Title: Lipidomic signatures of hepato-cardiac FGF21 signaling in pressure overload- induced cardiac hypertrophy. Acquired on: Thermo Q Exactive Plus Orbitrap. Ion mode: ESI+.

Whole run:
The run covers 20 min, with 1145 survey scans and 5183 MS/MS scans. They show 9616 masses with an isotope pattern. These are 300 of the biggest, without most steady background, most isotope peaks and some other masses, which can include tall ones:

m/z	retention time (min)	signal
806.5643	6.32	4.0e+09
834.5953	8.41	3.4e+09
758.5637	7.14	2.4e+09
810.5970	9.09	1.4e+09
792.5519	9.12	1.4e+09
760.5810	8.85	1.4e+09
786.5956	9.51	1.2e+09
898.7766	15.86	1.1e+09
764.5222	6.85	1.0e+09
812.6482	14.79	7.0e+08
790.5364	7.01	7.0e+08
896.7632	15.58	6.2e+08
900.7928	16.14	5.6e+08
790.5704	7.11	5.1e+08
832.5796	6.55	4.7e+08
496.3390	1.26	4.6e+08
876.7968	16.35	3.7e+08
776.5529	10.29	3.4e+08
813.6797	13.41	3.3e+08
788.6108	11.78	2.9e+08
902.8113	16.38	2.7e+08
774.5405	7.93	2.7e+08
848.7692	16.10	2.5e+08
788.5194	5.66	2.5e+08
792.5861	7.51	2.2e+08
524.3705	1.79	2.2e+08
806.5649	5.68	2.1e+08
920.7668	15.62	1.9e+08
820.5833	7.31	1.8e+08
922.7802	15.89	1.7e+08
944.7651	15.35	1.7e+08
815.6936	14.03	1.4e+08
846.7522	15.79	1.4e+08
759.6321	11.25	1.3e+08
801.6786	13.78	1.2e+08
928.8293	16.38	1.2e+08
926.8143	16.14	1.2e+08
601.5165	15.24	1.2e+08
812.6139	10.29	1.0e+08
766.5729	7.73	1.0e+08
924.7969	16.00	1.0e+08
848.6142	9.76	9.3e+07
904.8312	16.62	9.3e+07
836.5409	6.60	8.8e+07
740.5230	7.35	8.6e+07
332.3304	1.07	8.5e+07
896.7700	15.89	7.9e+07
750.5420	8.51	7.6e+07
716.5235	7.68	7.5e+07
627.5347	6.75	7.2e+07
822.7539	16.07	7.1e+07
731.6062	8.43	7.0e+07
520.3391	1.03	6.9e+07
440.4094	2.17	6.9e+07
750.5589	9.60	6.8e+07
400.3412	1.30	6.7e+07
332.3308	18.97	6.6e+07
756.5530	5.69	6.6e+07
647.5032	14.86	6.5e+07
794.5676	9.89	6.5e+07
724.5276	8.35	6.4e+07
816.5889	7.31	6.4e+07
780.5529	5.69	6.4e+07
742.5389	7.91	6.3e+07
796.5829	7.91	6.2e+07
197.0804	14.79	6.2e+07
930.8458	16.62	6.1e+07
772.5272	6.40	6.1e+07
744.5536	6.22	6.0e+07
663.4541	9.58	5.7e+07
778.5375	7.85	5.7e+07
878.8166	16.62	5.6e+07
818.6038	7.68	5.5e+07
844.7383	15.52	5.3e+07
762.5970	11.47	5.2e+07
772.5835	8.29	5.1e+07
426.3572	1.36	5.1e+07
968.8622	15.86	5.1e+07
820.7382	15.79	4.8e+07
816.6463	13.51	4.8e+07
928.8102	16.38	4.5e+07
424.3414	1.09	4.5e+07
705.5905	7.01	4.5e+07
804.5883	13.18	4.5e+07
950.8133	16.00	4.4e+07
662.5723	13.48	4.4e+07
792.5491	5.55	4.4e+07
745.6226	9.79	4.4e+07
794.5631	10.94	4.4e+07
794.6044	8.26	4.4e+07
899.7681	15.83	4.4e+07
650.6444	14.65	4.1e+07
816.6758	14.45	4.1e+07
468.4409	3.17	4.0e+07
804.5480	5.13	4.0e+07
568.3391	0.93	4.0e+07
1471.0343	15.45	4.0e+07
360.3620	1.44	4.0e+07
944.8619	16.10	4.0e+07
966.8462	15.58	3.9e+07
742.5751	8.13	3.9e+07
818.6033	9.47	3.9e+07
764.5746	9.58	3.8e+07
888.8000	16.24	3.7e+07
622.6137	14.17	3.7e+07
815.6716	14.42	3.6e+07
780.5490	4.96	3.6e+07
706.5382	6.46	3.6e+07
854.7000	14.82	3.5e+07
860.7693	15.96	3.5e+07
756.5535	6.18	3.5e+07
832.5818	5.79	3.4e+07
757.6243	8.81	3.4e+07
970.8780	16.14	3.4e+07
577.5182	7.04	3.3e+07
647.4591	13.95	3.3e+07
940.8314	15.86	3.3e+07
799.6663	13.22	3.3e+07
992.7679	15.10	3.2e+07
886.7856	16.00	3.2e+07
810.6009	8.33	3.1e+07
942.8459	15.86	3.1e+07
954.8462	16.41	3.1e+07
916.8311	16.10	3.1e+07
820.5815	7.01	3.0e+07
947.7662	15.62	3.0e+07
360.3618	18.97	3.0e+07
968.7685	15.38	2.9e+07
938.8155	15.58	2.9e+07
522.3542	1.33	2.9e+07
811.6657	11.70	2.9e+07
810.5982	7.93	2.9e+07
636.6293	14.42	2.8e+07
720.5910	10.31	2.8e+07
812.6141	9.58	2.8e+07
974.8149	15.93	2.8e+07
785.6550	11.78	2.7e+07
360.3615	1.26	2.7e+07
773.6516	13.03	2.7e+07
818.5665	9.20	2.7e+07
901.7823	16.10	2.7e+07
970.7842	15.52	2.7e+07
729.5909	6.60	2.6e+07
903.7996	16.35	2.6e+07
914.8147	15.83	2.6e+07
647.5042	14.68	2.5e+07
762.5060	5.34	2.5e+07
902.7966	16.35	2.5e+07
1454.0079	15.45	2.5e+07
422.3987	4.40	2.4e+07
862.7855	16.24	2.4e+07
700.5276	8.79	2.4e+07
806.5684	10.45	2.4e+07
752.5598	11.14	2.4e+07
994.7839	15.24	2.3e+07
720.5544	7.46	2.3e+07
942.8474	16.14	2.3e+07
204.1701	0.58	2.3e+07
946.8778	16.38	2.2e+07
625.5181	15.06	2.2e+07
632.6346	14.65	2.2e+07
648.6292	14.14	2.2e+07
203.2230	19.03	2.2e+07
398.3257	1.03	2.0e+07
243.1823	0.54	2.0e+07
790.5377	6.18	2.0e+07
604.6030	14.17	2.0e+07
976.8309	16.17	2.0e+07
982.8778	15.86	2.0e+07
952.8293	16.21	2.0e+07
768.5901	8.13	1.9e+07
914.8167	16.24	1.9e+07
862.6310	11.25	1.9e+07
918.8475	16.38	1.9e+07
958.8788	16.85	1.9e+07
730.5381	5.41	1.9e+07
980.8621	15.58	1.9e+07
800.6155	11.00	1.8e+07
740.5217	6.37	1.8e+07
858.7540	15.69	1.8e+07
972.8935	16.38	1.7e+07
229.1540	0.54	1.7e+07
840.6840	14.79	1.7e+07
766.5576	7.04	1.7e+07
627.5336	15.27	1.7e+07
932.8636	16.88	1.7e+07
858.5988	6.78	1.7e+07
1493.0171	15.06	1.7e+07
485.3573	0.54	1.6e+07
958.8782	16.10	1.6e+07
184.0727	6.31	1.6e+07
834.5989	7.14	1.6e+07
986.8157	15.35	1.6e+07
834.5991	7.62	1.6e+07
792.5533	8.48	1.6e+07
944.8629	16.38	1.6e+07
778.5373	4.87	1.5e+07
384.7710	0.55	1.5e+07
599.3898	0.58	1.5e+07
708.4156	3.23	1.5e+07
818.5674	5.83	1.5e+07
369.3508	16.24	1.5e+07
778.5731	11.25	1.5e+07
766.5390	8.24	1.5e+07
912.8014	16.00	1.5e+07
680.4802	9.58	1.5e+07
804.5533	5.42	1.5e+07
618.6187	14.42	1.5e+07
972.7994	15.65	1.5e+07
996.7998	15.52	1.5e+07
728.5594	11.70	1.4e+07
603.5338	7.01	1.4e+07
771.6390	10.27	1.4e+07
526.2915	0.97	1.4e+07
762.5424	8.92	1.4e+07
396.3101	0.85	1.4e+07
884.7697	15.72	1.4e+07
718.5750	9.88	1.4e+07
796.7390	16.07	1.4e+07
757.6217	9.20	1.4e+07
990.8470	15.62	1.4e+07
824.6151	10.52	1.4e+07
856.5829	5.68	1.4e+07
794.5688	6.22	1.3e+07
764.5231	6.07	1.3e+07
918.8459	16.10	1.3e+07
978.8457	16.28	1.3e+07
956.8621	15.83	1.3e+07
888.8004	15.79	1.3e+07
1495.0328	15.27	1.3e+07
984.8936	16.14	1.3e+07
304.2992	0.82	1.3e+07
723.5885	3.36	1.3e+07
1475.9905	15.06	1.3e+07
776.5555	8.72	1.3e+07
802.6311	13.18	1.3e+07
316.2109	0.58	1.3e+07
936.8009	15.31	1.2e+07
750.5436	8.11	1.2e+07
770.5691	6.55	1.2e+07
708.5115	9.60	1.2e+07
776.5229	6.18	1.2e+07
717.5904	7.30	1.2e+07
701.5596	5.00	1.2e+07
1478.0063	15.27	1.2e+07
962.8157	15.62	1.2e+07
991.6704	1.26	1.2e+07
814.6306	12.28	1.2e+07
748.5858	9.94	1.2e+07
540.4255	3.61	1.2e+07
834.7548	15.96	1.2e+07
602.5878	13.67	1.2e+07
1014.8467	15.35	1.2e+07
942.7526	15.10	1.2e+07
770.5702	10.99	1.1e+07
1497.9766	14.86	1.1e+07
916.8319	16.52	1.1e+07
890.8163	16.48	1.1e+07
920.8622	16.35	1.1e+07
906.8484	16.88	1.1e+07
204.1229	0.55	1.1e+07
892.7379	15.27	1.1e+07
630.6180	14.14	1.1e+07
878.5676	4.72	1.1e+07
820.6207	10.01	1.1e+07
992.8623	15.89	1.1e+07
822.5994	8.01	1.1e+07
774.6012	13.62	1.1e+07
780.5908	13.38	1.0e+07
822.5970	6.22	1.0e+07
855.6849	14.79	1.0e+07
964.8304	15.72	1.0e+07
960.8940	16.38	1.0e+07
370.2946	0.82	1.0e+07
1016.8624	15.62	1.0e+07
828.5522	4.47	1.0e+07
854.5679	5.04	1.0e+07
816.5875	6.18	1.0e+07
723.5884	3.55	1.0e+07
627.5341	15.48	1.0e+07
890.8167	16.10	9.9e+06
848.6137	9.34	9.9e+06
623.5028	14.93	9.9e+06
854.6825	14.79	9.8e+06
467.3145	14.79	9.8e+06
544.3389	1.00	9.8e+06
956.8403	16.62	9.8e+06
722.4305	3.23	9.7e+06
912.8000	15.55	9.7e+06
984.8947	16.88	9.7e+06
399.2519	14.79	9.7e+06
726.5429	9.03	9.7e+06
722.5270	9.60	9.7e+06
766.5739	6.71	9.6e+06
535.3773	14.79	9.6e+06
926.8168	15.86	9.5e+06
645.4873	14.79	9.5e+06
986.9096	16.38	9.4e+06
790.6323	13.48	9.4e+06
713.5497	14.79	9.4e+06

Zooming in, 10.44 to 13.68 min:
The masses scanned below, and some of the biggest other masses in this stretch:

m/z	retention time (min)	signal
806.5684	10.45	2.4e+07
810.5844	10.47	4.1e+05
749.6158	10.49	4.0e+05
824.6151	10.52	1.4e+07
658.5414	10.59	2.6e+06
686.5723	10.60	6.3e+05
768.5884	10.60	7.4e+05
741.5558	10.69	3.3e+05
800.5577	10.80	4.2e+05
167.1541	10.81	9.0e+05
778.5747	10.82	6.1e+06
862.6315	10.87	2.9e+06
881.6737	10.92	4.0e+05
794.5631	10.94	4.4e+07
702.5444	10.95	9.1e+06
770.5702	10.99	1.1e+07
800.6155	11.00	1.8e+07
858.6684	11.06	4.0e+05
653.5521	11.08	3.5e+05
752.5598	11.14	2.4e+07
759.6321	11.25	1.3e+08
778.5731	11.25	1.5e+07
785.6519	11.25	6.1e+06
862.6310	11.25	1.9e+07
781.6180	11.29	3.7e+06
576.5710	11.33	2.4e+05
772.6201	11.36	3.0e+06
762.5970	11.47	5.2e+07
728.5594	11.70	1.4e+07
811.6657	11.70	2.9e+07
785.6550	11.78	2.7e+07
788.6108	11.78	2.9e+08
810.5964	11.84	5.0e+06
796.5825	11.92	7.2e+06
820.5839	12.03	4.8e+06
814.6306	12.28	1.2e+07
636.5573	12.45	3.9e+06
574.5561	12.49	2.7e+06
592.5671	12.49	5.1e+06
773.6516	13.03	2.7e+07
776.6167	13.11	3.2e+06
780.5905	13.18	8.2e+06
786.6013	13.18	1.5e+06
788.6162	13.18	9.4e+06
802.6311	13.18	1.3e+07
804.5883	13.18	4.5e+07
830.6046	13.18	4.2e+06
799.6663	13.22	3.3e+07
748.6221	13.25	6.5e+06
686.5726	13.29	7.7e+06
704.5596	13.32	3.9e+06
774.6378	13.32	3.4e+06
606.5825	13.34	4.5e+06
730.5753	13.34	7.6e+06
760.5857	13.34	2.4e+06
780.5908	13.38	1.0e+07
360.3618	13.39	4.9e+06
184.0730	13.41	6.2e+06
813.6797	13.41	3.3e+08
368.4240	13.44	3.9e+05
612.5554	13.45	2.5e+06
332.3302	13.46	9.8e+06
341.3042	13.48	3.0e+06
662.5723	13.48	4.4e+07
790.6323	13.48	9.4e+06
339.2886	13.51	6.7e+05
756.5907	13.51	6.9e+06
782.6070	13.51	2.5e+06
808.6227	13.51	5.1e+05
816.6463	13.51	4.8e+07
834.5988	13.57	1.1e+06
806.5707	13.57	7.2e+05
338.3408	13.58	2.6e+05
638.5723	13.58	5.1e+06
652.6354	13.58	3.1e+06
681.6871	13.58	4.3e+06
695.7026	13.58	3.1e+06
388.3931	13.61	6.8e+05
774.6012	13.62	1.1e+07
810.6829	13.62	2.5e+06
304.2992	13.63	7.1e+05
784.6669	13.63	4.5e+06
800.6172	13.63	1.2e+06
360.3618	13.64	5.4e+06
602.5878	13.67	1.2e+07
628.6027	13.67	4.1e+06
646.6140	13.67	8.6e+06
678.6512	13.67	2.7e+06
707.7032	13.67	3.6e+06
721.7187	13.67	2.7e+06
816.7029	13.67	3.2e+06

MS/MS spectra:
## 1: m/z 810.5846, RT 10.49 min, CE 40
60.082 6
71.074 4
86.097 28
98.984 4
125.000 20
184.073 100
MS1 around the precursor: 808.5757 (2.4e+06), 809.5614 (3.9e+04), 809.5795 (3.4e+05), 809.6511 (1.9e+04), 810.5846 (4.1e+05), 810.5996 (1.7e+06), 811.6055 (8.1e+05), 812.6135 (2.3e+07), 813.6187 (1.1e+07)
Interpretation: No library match. No confident formula. Low-mass fragments fit 86.097 C5H12N+, 60.082 C3H10N+. The spectrum may be mixed.

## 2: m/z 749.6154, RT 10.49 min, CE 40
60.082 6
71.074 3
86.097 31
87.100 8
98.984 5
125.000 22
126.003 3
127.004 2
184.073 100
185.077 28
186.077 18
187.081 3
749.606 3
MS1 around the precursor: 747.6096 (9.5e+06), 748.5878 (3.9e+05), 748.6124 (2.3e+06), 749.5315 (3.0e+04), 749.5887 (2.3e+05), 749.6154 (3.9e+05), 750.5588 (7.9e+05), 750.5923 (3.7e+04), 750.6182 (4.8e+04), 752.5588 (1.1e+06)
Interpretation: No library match. Ranked ion formulas (unconfirmed): C41H86N2O7P+, score 0.39. Low-mass fragments fit 86.097 C5H12N+, 60.082 C3H10N+.

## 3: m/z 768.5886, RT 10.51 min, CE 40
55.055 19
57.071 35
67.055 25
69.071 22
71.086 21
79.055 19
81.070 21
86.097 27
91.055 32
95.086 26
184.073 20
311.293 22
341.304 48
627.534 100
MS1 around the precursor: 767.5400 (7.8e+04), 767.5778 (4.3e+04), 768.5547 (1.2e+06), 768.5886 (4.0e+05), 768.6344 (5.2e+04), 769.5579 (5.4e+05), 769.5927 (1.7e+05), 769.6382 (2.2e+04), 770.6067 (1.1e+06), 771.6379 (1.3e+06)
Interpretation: Ion formula probably C44H83NO7P+. Another ion of the same compound would help confirm this. (p = 0.72) The spectrum may be mixed.
Annotated peaks: 55.055 = C4H7+; 57.071 = C4H9+; 67.055 = C5H7+; 69.071 = C5H9+; 71.086 = C5H11+; 79.055 = C6H7+; 81.070 = C6H9+; 86.097 = C5H12N+; 91.055 = C7H7+; 95.086 = C7H11+; 627.534 = C41H71O4+

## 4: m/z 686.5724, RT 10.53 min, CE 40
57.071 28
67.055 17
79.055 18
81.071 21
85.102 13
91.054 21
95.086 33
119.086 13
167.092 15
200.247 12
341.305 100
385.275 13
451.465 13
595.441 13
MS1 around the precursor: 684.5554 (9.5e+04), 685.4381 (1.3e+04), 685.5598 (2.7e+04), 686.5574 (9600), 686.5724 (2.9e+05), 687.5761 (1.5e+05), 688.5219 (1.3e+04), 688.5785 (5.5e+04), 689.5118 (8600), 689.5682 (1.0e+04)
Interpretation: Ion formula probably C43H76NO5+.
Annotated peaks: 57.071 = C4H9+; 67.055 = C5H7+; 79.055 = C6H7+; 81.071 = C6H9+; 85.102 = C6H13+; 91.054 = C7H7+; 95.086 = C7H11+; 119.086 = C9H11+; 167.092 = C6H15O5+; 341.305 = C21H41O3+; 385.275 = C25H37O3+

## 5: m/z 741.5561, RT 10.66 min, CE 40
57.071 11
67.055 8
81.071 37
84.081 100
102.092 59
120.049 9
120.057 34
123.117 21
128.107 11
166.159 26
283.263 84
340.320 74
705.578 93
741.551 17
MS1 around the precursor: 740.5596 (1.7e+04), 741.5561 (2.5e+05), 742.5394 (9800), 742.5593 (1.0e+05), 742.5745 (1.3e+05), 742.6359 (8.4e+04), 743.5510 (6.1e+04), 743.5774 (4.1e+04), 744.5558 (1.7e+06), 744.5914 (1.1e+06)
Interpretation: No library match. No confident formula. Low-mass fragments fit 166.159 C11H20N+, 123.117 C9H15+, 84.081 C5H10N+, 81.071 C6H9+, 67.055 C5H7+, 57.071 C4H9+. Often a marker: 84.081 (lysine or pipecolate immonium); isomers are possible.

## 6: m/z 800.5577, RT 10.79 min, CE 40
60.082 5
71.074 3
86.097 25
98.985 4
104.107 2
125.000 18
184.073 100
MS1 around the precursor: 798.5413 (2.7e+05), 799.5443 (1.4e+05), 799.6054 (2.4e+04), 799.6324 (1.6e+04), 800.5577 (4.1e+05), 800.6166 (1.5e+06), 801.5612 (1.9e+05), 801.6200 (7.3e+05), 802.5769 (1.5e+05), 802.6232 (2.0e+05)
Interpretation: A weak lead: PC 34:0, C42H84NO8P, [M+K]+. Another ion of the same compound would help confirm this. (p = 0.60) The spectrum may be mixed.
Annotated peaks: 60.082 = C3H10N+; 86.097 = C5H12N+

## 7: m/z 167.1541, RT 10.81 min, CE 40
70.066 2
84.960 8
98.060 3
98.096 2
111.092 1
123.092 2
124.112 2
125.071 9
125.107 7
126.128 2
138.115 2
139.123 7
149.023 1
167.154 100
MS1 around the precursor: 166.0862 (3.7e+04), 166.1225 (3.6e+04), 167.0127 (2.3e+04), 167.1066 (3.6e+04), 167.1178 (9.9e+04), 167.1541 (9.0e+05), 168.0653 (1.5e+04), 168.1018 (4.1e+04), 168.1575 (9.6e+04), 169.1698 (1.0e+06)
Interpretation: Ion formula C10H19N2+; adduct and structure open. (p = 0.99).
Annotated peaks: 70.066 = C4H8N+ (loss of C6H11N); 98.096 = C6H12N+ (loss of C4H7N); 111.092 = C6H11N2+ (loss of C4H8); 123.092 = C7H11N2+ (loss of C3H8); 124.112 = C8H14N+ (loss of C2H5N); 125.107 = C7H13N2+ (loss of C3H6); 126.128 = C8H16N+ (loss of C2H3N); 139.123 = C8H15N2+ (loss of C2H4); 167.154 = C10H19N2+ (precursor)

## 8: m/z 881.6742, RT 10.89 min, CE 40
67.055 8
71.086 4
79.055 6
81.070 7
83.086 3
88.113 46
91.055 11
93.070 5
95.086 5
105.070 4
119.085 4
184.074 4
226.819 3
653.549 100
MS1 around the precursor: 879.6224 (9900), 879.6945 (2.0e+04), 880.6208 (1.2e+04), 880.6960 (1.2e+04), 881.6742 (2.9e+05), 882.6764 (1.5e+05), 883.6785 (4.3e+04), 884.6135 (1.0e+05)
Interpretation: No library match. No confident formula. Low-mass fragments fit 95.086 C7H11+, 91.055 C7H7+, 88.113 C5H14N+, 81.070 C6H9+, 79.055 C6H7+, 67.055 C5H7+.

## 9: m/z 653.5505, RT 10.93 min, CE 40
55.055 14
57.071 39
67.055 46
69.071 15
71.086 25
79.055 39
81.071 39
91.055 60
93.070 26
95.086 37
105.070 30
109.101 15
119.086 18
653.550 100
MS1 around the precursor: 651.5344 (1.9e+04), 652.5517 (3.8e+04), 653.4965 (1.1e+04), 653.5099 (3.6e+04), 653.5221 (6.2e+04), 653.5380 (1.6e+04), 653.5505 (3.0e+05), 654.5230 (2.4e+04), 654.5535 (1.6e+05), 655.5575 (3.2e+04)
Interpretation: Likely formula C43H74O5 ([M+H-H2O]+, ion C43H73O4+). (p = 0.88). Likely class: Glycerolipids.
Annotated peaks: 55.055 = C4H7+; 57.071 = C4H9+; 67.055 = C5H7+; 69.071 = C5H9+; 71.086 = C5H11+; 79.055 = C6H7+; 81.071 = C6H9+; 91.055 = C7H7+; 93.070 = C7H9+; 95.086 = C7H11+; 105.070 = C8H9+; 109.101 = C8H13+; 119.086 = C9H11+; 653.550 = C43H73O4+ (precursor)

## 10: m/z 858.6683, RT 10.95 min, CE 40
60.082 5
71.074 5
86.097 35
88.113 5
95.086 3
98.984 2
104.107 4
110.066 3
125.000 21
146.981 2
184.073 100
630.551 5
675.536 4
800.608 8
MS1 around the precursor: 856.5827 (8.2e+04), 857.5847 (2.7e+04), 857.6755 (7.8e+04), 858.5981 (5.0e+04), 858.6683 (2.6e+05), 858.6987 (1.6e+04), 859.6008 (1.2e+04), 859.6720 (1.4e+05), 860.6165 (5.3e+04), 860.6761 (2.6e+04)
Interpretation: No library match. No confident formula. Low-mass fragments fit 88.113 C5H14N+, 86.097 C5H12N+.

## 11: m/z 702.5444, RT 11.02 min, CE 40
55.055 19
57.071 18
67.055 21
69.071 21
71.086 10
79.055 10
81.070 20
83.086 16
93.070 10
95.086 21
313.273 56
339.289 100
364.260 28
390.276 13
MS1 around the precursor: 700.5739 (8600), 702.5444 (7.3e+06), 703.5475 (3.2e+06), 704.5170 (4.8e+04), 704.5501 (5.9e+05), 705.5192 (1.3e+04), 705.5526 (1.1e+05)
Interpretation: Lipid PE O-34:2 (C39H76NO7P, [M+H]+); chains and positions are not fixed. (p = 0.94).
Annotated peaks: 55.055 = C4H7+; 57.071 = C4H9+; 67.055 = C5H7+; 69.071 = C5H9+; 71.086 = C5H11+; 79.055 = C6H7+; 81.070 = C6H9+; 83.086 = C6H11+; 93.070 = C7H9+; 95.086 = C7H11+; 313.273 = C19H37O3+; 339.289 = C21H39O3+; 364.260 = C18H39NO4P+; 390.276 = C20H41NO4P+

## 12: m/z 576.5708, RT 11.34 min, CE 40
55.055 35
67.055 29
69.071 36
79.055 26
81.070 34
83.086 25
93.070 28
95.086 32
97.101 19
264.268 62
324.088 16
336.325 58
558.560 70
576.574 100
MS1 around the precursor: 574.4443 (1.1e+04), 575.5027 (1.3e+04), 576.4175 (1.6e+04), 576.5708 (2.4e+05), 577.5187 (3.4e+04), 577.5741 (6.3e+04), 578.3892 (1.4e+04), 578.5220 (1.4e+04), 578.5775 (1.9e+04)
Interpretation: Fragments are those of a ceramide. Mass fits Cer 18:1;O2/20:0, C38H75NO3, as [M+H-H2O]+.
Annotated peaks: 55.055 = C4H7+; 67.055 = C5H7+; 69.071 = C5H9+; 79.055 = C6H7+; 81.070 = C6H9+; 83.086 = C6H11+; 93.070 = C7H9+; 95.086 = C7H11+; 97.101 = C7H13+; 264.268 = C18H34N+; 336.325 = C22H42NO+; 558.560 = C38H72NO+ (loss of H2O); 576.574 = C38H74NO2+ (precursor)

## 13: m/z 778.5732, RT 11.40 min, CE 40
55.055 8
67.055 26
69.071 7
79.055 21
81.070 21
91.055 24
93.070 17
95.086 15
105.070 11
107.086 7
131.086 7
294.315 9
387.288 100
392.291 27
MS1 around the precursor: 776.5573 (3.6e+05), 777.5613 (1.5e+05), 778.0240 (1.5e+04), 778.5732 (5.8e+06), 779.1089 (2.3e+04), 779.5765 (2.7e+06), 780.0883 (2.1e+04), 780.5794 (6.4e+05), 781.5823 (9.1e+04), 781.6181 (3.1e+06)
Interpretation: Likely formula C45H80NO7P ([M+H]+, ion C45H81NO7P+). (p = 0.99).
Annotated peaks: 55.055 = C4H7+; 67.055 = C5H7+; 69.071 = C5H9+; 79.055 = C6H7+; 81.070 = C6H9+; 91.055 = C7H7+; 93.070 = C7H9+; 95.086 = C7H11+; 105.070 = C8H9+; 107.086 = C8H11+; 131.086 = C10H11+; 294.315 = C20H40N+; 387.288 = C25H39O3+; 392.291 = C20H43NO4P+

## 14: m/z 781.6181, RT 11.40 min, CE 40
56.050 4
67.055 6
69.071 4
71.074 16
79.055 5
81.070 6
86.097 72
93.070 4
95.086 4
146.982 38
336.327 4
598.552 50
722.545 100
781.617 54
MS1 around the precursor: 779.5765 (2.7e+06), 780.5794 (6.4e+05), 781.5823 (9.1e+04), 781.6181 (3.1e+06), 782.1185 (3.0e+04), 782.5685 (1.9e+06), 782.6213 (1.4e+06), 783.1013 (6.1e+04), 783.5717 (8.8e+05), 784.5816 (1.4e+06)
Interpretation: Lipid SM 38:1;O2 (C43H87N2O6P, [M+Na]+); chains and positions are not fixed. (p = 0.92).
Annotated peaks: 56.050 = C3H6N+; 67.055 = C5H7+; 79.055 = C6H7+; 81.070 = C6H9+; 86.097 = C5H12N+; 95.086 = C7H11+; 722.545 = C40H78NNaO6P+ (loss of C3H9N); 781.617 = C43H87N2NaO6P+ (precursor)

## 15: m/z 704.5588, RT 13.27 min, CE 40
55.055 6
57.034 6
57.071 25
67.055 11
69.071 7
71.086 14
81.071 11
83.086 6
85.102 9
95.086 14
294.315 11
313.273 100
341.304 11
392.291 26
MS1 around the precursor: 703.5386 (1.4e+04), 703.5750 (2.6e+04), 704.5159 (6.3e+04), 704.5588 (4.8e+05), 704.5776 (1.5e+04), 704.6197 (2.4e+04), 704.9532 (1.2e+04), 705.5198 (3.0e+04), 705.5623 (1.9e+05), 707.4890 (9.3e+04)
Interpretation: Lipid PE O-34:1 (C39H78NO7P, [M+H]+); chains and positions are not fixed. (p = 0.97).
Annotated peaks: 55.055 = C4H7+; 57.034 = C3H5O+; 57.071 = C4H9+; 67.055 = C5H7+; 69.071 = C5H9+; 71.086 = C5H11+; 81.071 = C6H9+; 83.086 = C6H11+; 85.102 = C6H13+; 95.086 = C7H11+; 294.315 = C20H40N+; 313.273 = C19H37O3+; 341.304 = C21H41O3+; 392.291 = C20H43NO4P+

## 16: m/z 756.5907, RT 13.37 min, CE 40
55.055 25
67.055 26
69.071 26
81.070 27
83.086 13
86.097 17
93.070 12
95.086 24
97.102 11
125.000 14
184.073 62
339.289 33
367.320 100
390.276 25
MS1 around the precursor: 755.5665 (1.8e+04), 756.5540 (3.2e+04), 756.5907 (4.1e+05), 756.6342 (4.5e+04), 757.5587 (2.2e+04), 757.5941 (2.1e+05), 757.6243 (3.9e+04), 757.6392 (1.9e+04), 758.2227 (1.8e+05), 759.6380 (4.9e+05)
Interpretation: Ion formula C43H83NO7P+; adduct and structure open. (p = 0.92).
Annotated peaks: 55.055 = C4H7+; 67.055 = C5H7+; 69.071 = C5H9+; 81.070 = C6H9+; 83.086 = C6H11+; 86.097 = C5H12N+; 93.070 = C7H9+; 95.086 = C7H11+; 97.102 = C7H13+; 125.000 = C2H6O4P+; 339.289 = C21H39O3+; 367.320 = C23H43O3+; 390.276 = C20H41NO4P+

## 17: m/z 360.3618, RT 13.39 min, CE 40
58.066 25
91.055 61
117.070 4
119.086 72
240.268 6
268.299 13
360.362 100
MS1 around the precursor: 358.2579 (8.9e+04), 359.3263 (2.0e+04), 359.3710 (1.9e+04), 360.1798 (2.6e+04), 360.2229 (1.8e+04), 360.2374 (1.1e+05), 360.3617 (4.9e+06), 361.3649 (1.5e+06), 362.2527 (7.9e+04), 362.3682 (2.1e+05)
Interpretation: Likely formula C25H46N ([M]+, ion C25H46N+). (p = 0.97).
Annotated peaks: 58.066 = C3H8N+; 91.055 = C7H7+; 117.070 = C9H9+; 119.086 = C9H11+; 240.268 = C16H34N+; 268.299 = C18H38N+ (loss of C7H8); 360.362 = C25H46N+ (precursor)
Structure candidates for C25H46N [M]+, most likely first: (4-ethylphenyl)methyl-dimethyl-tetradecylazanium, CCCCCCCCCCCCCC[N+](C)(C)Cc1ccc(CC)cc1: 0.49; Cetalkonium, CCCCCCCCCCCCCCCC[N+](C)(C)Cc1ccccc1: 0.13; none of these: 0.38

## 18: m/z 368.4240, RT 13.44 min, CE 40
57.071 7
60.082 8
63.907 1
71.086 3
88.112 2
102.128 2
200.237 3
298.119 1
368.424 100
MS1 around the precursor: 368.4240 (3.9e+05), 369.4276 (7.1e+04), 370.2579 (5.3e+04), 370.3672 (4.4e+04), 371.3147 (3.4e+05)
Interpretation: Ion formula C25H54N+; adduct and structure open. (p = 0.96).
Annotated peaks: 57.071 = C4H9+; 60.082 = C3H10N+; 71.086 = C5H11+; 88.112 = C5H14N+; 102.128 = C6H16N+; 200.237 = C13H30N+; 368.424 = C25H54N+ (precursor)

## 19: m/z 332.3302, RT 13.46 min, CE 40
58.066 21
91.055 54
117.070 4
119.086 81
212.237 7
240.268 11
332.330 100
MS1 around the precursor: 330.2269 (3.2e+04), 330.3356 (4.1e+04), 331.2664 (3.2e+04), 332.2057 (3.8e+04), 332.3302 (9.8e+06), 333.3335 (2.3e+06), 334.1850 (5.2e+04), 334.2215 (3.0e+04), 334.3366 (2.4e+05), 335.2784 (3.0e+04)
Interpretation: Ion formula probably C23H42N+. (p = 0.79).
Annotated peaks: 58.066 = C3H8N+; 91.055 = C7H7+; 117.070 = C9H9+; 119.086 = C9H11+; 212.237 = C14H30N+; 240.268 = C16H34N+ (loss of C7H8); 332.330 = C23H42N+ (precursor)
Structure candidates for C23H42N [M]+, most likely first: dodecyl-[(4-ethylphenyl)methyl]-dimethylazanium, CCCCCCCCCCCC[N+](C)(C)Cc1ccc(CC)cc1: 0.27; Benzyl-dimethyl-tetradecylammonium, CCCCCCCCCCCCCC[N+](C)(C)Cc1ccccc1: 0.08; dodecyl-dimethyl-(1-phenylpropan-2-yl)azanium, CCCCCCCCCCCC[N+](C)(C)C(C)Cc1ccccc1: 0.06; none of these: 0.59

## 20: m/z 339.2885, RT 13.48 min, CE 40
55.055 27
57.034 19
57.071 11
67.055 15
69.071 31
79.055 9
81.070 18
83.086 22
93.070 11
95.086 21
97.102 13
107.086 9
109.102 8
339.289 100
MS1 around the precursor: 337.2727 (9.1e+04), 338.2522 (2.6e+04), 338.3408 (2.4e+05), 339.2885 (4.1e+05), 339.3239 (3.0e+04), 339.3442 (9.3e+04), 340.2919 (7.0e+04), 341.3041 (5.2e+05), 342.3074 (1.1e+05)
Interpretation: Ion formula C21H39O3+; adduct and structure open. Possibly formed in the source. (p = 1.00).
Annotated peaks: 55.055 = C4H7+; 57.034 = C3H5O+; 57.071 = C4H9+; 67.055 = C5H7+; 69.071 = C5H9+; 79.055 = C6H7+; 81.070 = C6H9+; 83.086 = C6H11+; 93.070 = C7H9+; 95.086 = C7H11+; 97.102 = C7H13+; 107.086 = C8H11+; 109.102 = C8H13+; 339.289 = C21H39O3+ (precursor)

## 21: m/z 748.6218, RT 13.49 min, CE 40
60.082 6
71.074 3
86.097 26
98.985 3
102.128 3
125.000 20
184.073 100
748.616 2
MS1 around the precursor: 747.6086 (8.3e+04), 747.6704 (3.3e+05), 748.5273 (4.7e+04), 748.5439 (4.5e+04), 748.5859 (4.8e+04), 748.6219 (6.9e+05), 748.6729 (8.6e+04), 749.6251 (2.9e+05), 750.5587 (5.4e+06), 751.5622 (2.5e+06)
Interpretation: ether phosphatidylcholine; PC O-34:0; C42H86NO7P; [M+H]+.
Annotated peaks: 60.082 = C3H10N+; 86.097 = C5H12N+; 125.000 = C2H6O4P+; 748.616 = C42H87NO7P+ (precursor)

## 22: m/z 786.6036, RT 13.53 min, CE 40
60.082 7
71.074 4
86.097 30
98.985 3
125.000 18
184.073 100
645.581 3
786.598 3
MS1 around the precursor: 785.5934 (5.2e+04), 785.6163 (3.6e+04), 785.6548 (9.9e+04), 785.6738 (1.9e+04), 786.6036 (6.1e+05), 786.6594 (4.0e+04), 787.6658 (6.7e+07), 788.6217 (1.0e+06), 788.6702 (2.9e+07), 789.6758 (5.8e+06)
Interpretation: Fragments are those of a phosphatidylcholine. Mass fits PC 36:2, C44H84NO8P, as [M+H]+.
Annotated peaks: 60.082 = C3H10N+; 86.097 = C5H12N+; 125.000 = C2H6O4P+; 786.598 = C44H85NO8P+ (precursor)

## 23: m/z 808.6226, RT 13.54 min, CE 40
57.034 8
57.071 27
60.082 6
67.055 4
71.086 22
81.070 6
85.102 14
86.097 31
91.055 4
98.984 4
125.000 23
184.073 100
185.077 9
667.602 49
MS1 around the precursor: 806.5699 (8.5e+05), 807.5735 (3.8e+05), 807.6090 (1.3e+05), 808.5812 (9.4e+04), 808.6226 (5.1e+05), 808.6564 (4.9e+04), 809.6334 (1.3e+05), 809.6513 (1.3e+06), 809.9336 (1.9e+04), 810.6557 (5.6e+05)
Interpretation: The ion is best explained as C47H87NO7P+.
Annotated peaks: 57.034 = C3H5O+; 57.071 = C4H9+; 60.082 = C3H10N+; 71.086 = C5H11+; 81.070 = C6H9+; 85.102 = C6H13+; 86.097 = C5H12N+; 91.055 = C7H7+; 98.984 = H4O4P+; 125.000 = C2H6O4P+; 667.602 = C45H79O3+

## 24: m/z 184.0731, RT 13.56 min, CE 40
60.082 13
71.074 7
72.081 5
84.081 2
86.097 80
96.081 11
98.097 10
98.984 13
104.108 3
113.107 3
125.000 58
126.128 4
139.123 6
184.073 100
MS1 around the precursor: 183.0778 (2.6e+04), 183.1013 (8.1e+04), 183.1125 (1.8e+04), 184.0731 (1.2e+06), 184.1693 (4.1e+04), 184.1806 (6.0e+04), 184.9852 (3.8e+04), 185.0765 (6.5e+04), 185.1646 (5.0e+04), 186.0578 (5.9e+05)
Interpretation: Ion formula C5H15NO4P+; adduct and structure open. (p = 1.00).
Annotated peaks: 60.082 = C3H10N+; 72.081 = C4H10N+; 86.097 = C5H12N+ (loss of H3PO4); 98.984 = H4O4P+ (loss of C5H11N); 125.000 = C2H6O4P+ (loss of C3H9N)

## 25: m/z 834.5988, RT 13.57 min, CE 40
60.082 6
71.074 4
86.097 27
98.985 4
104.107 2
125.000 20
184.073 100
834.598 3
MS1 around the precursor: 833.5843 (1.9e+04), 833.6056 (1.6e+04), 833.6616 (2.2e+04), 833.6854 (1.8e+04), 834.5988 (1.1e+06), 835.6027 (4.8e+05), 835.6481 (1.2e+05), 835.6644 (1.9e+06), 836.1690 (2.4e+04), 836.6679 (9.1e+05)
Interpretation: Fragments are those of a phosphatidylcholine. Mass fits PC 40:6, C48H84NO8P, as [M+H]+.
Annotated peaks: 60.082 = C3H10N+; 86.097 = C5H12N+; 125.000 = C2H6O4P+; 834.598 = C48H85NO8P+ (precursor)

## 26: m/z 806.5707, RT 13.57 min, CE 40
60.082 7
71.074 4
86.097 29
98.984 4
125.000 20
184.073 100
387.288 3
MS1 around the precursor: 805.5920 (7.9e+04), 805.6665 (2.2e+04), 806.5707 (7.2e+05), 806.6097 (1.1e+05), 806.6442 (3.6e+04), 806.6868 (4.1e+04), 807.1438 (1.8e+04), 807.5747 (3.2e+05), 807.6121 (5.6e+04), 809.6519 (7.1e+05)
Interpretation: Level 3: PC 38:6 | C46H80NO8P | [M+H]+.
Annotated peaks: 60.082 = C3H10N+; 86.097 = C5H12N+; 125.000 = C2H6O4P+

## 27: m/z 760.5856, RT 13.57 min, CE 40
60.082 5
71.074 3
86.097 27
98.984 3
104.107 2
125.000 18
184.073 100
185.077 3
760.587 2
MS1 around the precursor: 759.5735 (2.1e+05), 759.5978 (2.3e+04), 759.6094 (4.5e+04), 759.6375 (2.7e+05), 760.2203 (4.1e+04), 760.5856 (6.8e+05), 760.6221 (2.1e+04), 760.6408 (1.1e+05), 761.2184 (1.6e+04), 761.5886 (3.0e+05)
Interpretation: PC 34:1, C42H82NO8P, [M+H]+; phosphatidylcholine by its class-specific fragments.
Annotated peaks: 60.082 = C3H10N+; 86.097 = C5H12N+; 125.000 = C2H6O4P+; 760.587 = C42H83NO8P+ (precursor)

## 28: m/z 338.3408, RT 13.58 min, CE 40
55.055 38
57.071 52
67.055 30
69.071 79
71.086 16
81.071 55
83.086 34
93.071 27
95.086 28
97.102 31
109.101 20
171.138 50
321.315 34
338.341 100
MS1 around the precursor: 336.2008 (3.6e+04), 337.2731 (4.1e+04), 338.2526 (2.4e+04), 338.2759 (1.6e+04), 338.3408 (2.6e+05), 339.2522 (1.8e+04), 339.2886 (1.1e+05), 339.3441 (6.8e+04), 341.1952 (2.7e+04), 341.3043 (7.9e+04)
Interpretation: Likely formula C22H43NO ([M+H]+, ion C22H44NO+). (p = 0.78).
Annotated peaks: 55.055 = C4H7+; 57.071 = C4H9+; 67.055 = C5H7+; 69.071 = C5H9+; 71.086 = C5H11+; 81.071 = C6H9+; 83.086 = C6H11+; 93.071 = C7H9+; 95.086 = C7H11+; 97.102 = C7H13+; 109.101 = C8H13+; 321.315 = C22H41O+ (loss of NH3); 338.341 = C22H44NO+ (precursor)

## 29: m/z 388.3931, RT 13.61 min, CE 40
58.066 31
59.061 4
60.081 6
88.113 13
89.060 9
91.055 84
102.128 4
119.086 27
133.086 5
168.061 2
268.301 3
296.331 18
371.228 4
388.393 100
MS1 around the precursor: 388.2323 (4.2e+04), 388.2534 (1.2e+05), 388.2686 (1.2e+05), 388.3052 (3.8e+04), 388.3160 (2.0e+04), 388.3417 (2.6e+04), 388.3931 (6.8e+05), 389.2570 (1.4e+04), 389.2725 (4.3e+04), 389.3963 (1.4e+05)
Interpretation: Ion formula C27H50N+; adduct and structure open. (p = 1.00). Likely class: Benzene and substituted derivatives.
Annotated peaks: 58.066 = C3H8N+; 60.081 = C3H10N+; 88.113 = C5H14N+; 91.055 = C7H7+; 102.128 = C6H16N+; 119.086 = C9H11+; 296.331 = C20H42N+ (loss of C7H8); 388.393 = C27H50N+ (precursor)

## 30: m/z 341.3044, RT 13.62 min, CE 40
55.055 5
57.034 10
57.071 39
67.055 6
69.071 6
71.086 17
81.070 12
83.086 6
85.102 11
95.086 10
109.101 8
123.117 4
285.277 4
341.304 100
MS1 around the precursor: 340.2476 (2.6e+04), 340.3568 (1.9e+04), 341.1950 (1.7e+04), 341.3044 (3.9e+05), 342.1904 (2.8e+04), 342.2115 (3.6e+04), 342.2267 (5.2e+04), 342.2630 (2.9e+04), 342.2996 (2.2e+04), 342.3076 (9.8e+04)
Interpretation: Ion formula C21H41O3+; adduct and structure open. (p = 1.00). Likely class: Glycerolipids. Possibly formed in the source.
Annotated peaks: 55.055 = C4H7+; 57.034 = C3H5O+; 57.071 = C4H9+; 67.055 = C5H7+; 69.071 = C5H9+; 71.086 = C5H11+; 81.070 = C6H9+; 83.086 = C6H11+; 85.102 = C6H13+; 95.086 = C7H11+; 109.101 = C8H13+; 123.117 = C9H15+; 341.304 = C21H41O3+ (precursor)

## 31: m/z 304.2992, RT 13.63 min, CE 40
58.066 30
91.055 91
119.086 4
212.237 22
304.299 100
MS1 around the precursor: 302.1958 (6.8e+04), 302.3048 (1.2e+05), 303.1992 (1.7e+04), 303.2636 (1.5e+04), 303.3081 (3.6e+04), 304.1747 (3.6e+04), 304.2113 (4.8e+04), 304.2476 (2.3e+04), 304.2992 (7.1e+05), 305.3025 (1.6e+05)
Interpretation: Benzododecinium, CCCCCCCCCCCC[N+](C)(C)Cc1ccccc1 or a close isomer (C21H38N, [M]+). (p = 0.97). Likely class: Benzene and substituted derivatives.
Annotated peaks: 58.066 = C3H8N+; 91.055 = C7H7+; 119.086 = C9H11+; 212.237 = C14H30N+ (loss of C7H8); 304.299 = C21H38N+ (precursor)

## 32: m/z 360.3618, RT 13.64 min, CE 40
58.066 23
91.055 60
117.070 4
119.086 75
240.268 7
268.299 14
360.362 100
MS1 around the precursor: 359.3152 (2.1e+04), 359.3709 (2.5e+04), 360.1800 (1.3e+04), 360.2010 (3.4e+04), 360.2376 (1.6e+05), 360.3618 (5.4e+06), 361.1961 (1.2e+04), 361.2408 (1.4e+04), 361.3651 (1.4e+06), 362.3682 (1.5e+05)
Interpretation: Ion formula C25H46N+; adduct and structure open. (p = 1.00). Likely class: Benzene and substituted derivatives.
Annotated peaks: 58.066 = C3H8N+; 91.055 = C7H7+; 117.070 = C9H9+; 119.086 = C9H11+; 240.268 = C16H34N+; 268.299 = C18H38N+ (loss of C7H8); 360.362 = C25H46N+ (precursor)

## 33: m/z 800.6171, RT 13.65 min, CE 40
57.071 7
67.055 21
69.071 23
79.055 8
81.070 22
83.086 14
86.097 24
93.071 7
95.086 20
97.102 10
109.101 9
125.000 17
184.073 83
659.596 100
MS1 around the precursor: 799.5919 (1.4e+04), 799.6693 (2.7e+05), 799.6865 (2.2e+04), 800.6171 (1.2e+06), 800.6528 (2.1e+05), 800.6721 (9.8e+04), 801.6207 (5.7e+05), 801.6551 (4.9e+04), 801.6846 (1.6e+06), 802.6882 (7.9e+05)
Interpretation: Ion formula C45H87NO8P+; adduct and structure open. (p = 1.00).
Annotated peaks: 57.071 = C4H9+; 67.055 = C5H7+; 69.071 = C5H9+; 79.055 = C6H7+; 81.070 = C6H9+; 83.086 = C6H11+; 86.097 = C5H12N+; 93.071 = C7H9+; 95.086 = C7H11+; 97.102 = C7H13+; 109.101 = C8H13+; 125.000 = C2H6O4P+; 659.596 = C43H79O4+

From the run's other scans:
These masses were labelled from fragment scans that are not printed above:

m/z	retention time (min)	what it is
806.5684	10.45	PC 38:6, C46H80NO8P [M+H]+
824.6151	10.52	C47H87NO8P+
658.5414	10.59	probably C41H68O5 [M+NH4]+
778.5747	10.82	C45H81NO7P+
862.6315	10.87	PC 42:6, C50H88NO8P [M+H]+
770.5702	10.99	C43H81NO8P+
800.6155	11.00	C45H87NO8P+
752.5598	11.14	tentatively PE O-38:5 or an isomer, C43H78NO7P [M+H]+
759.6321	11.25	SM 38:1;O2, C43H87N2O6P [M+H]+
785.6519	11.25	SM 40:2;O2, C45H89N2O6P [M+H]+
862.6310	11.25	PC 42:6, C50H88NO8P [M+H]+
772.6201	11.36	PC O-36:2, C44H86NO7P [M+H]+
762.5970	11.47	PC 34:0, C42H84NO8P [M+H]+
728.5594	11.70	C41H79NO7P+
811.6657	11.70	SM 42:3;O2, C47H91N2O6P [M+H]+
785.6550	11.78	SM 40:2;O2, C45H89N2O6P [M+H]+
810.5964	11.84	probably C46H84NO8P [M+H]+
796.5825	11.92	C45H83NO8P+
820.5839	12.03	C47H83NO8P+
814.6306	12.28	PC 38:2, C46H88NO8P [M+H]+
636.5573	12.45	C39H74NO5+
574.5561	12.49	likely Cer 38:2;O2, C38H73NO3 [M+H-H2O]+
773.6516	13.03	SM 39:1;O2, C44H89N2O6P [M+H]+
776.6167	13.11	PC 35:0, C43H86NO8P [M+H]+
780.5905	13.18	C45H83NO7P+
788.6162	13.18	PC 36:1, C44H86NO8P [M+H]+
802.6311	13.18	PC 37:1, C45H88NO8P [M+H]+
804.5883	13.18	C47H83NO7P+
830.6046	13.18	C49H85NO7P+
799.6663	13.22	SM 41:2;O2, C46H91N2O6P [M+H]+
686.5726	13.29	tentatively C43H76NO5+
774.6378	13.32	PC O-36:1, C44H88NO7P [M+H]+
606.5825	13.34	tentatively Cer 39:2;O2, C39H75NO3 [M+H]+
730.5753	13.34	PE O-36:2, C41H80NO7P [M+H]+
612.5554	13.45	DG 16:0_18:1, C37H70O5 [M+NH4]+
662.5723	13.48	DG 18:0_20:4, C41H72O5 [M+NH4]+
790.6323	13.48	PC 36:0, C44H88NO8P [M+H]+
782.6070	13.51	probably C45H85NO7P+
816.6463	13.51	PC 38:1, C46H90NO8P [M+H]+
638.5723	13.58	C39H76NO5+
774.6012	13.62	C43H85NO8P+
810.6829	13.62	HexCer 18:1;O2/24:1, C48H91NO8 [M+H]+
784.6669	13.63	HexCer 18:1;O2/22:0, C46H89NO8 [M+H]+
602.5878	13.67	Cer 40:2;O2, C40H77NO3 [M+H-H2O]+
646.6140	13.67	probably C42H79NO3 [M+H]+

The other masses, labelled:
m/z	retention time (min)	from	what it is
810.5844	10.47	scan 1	no label
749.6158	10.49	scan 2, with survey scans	probably an isotope peak of 746.6061
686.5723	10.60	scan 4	tentatively C43H76NO5+
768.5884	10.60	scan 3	tentatively C44H83NO7P+ (the spectrum may be mixed)
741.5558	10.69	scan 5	no label
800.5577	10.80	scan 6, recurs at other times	tentatively PC 34:0, C42H84NO8P [M+K]+ (the spectrum may be mixed) (perhaps background, or a peak's tail)
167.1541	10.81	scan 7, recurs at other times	C10H19N2+ (perhaps background, or a peak's tail)
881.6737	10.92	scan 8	no label
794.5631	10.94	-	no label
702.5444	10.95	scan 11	PE O-34:2, C39H76NO7P [M+H]+
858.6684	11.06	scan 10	no label
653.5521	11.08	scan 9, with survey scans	probably an isotope peak of 652.5510, and not the ion that its scan alone suggests
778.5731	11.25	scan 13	probably C45H80NO7P [M+H]+
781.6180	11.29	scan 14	SM 38:1;O2, C43H87N2O6P [M+Na]+
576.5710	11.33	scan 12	Cer 18:1;O2/20:0, C38H75NO3 [M+H-H2O]+
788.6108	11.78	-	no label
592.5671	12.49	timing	probably [M+H]+ of the molecule that gives 574.5561 (likely Cer 38:2;O2)
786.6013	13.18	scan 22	PC 36:2, C44H84NO8P [M+H]+
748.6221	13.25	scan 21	PC O-34:0, C42H86NO7P [M+H]+
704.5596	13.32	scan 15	PE O-34:1, C39H78NO7P [M+H]+
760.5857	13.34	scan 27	PC 34:1, C42H82NO8P [M+H]+
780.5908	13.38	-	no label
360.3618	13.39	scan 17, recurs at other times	probably C25H46N [M]+ (perhaps background, or a peak's tail)
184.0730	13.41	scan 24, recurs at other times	C5H15NO4P+ (perhaps background, or a peak's tail)
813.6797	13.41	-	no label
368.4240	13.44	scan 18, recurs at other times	C25H54N+ (perhaps background, or a peak's tail)
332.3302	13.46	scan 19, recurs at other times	tentatively C23H42N+ (perhaps background, or a peak's tail)
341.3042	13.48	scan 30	C21H41O3+
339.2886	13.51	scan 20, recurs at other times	C21H39O3+ (perhaps background, or a peak's tail)
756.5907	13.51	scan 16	C43H83NO7P+
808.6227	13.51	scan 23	C47H87NO7P+
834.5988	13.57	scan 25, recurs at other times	PC 40:6, C48H84NO8P [M+H]+ (perhaps background, or a peak's tail)
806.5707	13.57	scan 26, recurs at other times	PC 38:6, C46H80NO8P [M+H]+ (perhaps background, or a peak's tail)
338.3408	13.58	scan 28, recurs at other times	probably C22H43NO [M+H]+ (perhaps background, or a peak's tail)
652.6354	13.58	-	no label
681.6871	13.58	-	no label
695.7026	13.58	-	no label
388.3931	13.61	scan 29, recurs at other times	C27H50N+ (perhaps background, or a peak's tail)
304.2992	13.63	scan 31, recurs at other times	Benzododecinium or an isomer, C21H38N [M]+, usually a lab contaminant (perhaps background, or a peak's tail)
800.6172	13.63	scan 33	C45H87NO8P+
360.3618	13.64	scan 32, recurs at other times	C25H46N+ (perhaps background, or a peak's tail)
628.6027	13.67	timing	probably [M+H-H2O]+ of the molecule that gives 646.6140 (C42H79NO3)
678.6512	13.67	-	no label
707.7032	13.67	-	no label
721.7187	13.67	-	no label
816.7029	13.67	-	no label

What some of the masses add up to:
- At 12.49 min, 2 masses probably come from one molecule, likely Cer 38:2;O2 (C38H73NO3): 574.5561 [M+H-H2O]+ and 592.5671 [M+H]+.
- At 13.67 min, 2 masses probably come from one molecule, C42H79NO3: 646.6140 [M+H]+ and 628.6027 [M+H-H2O]+.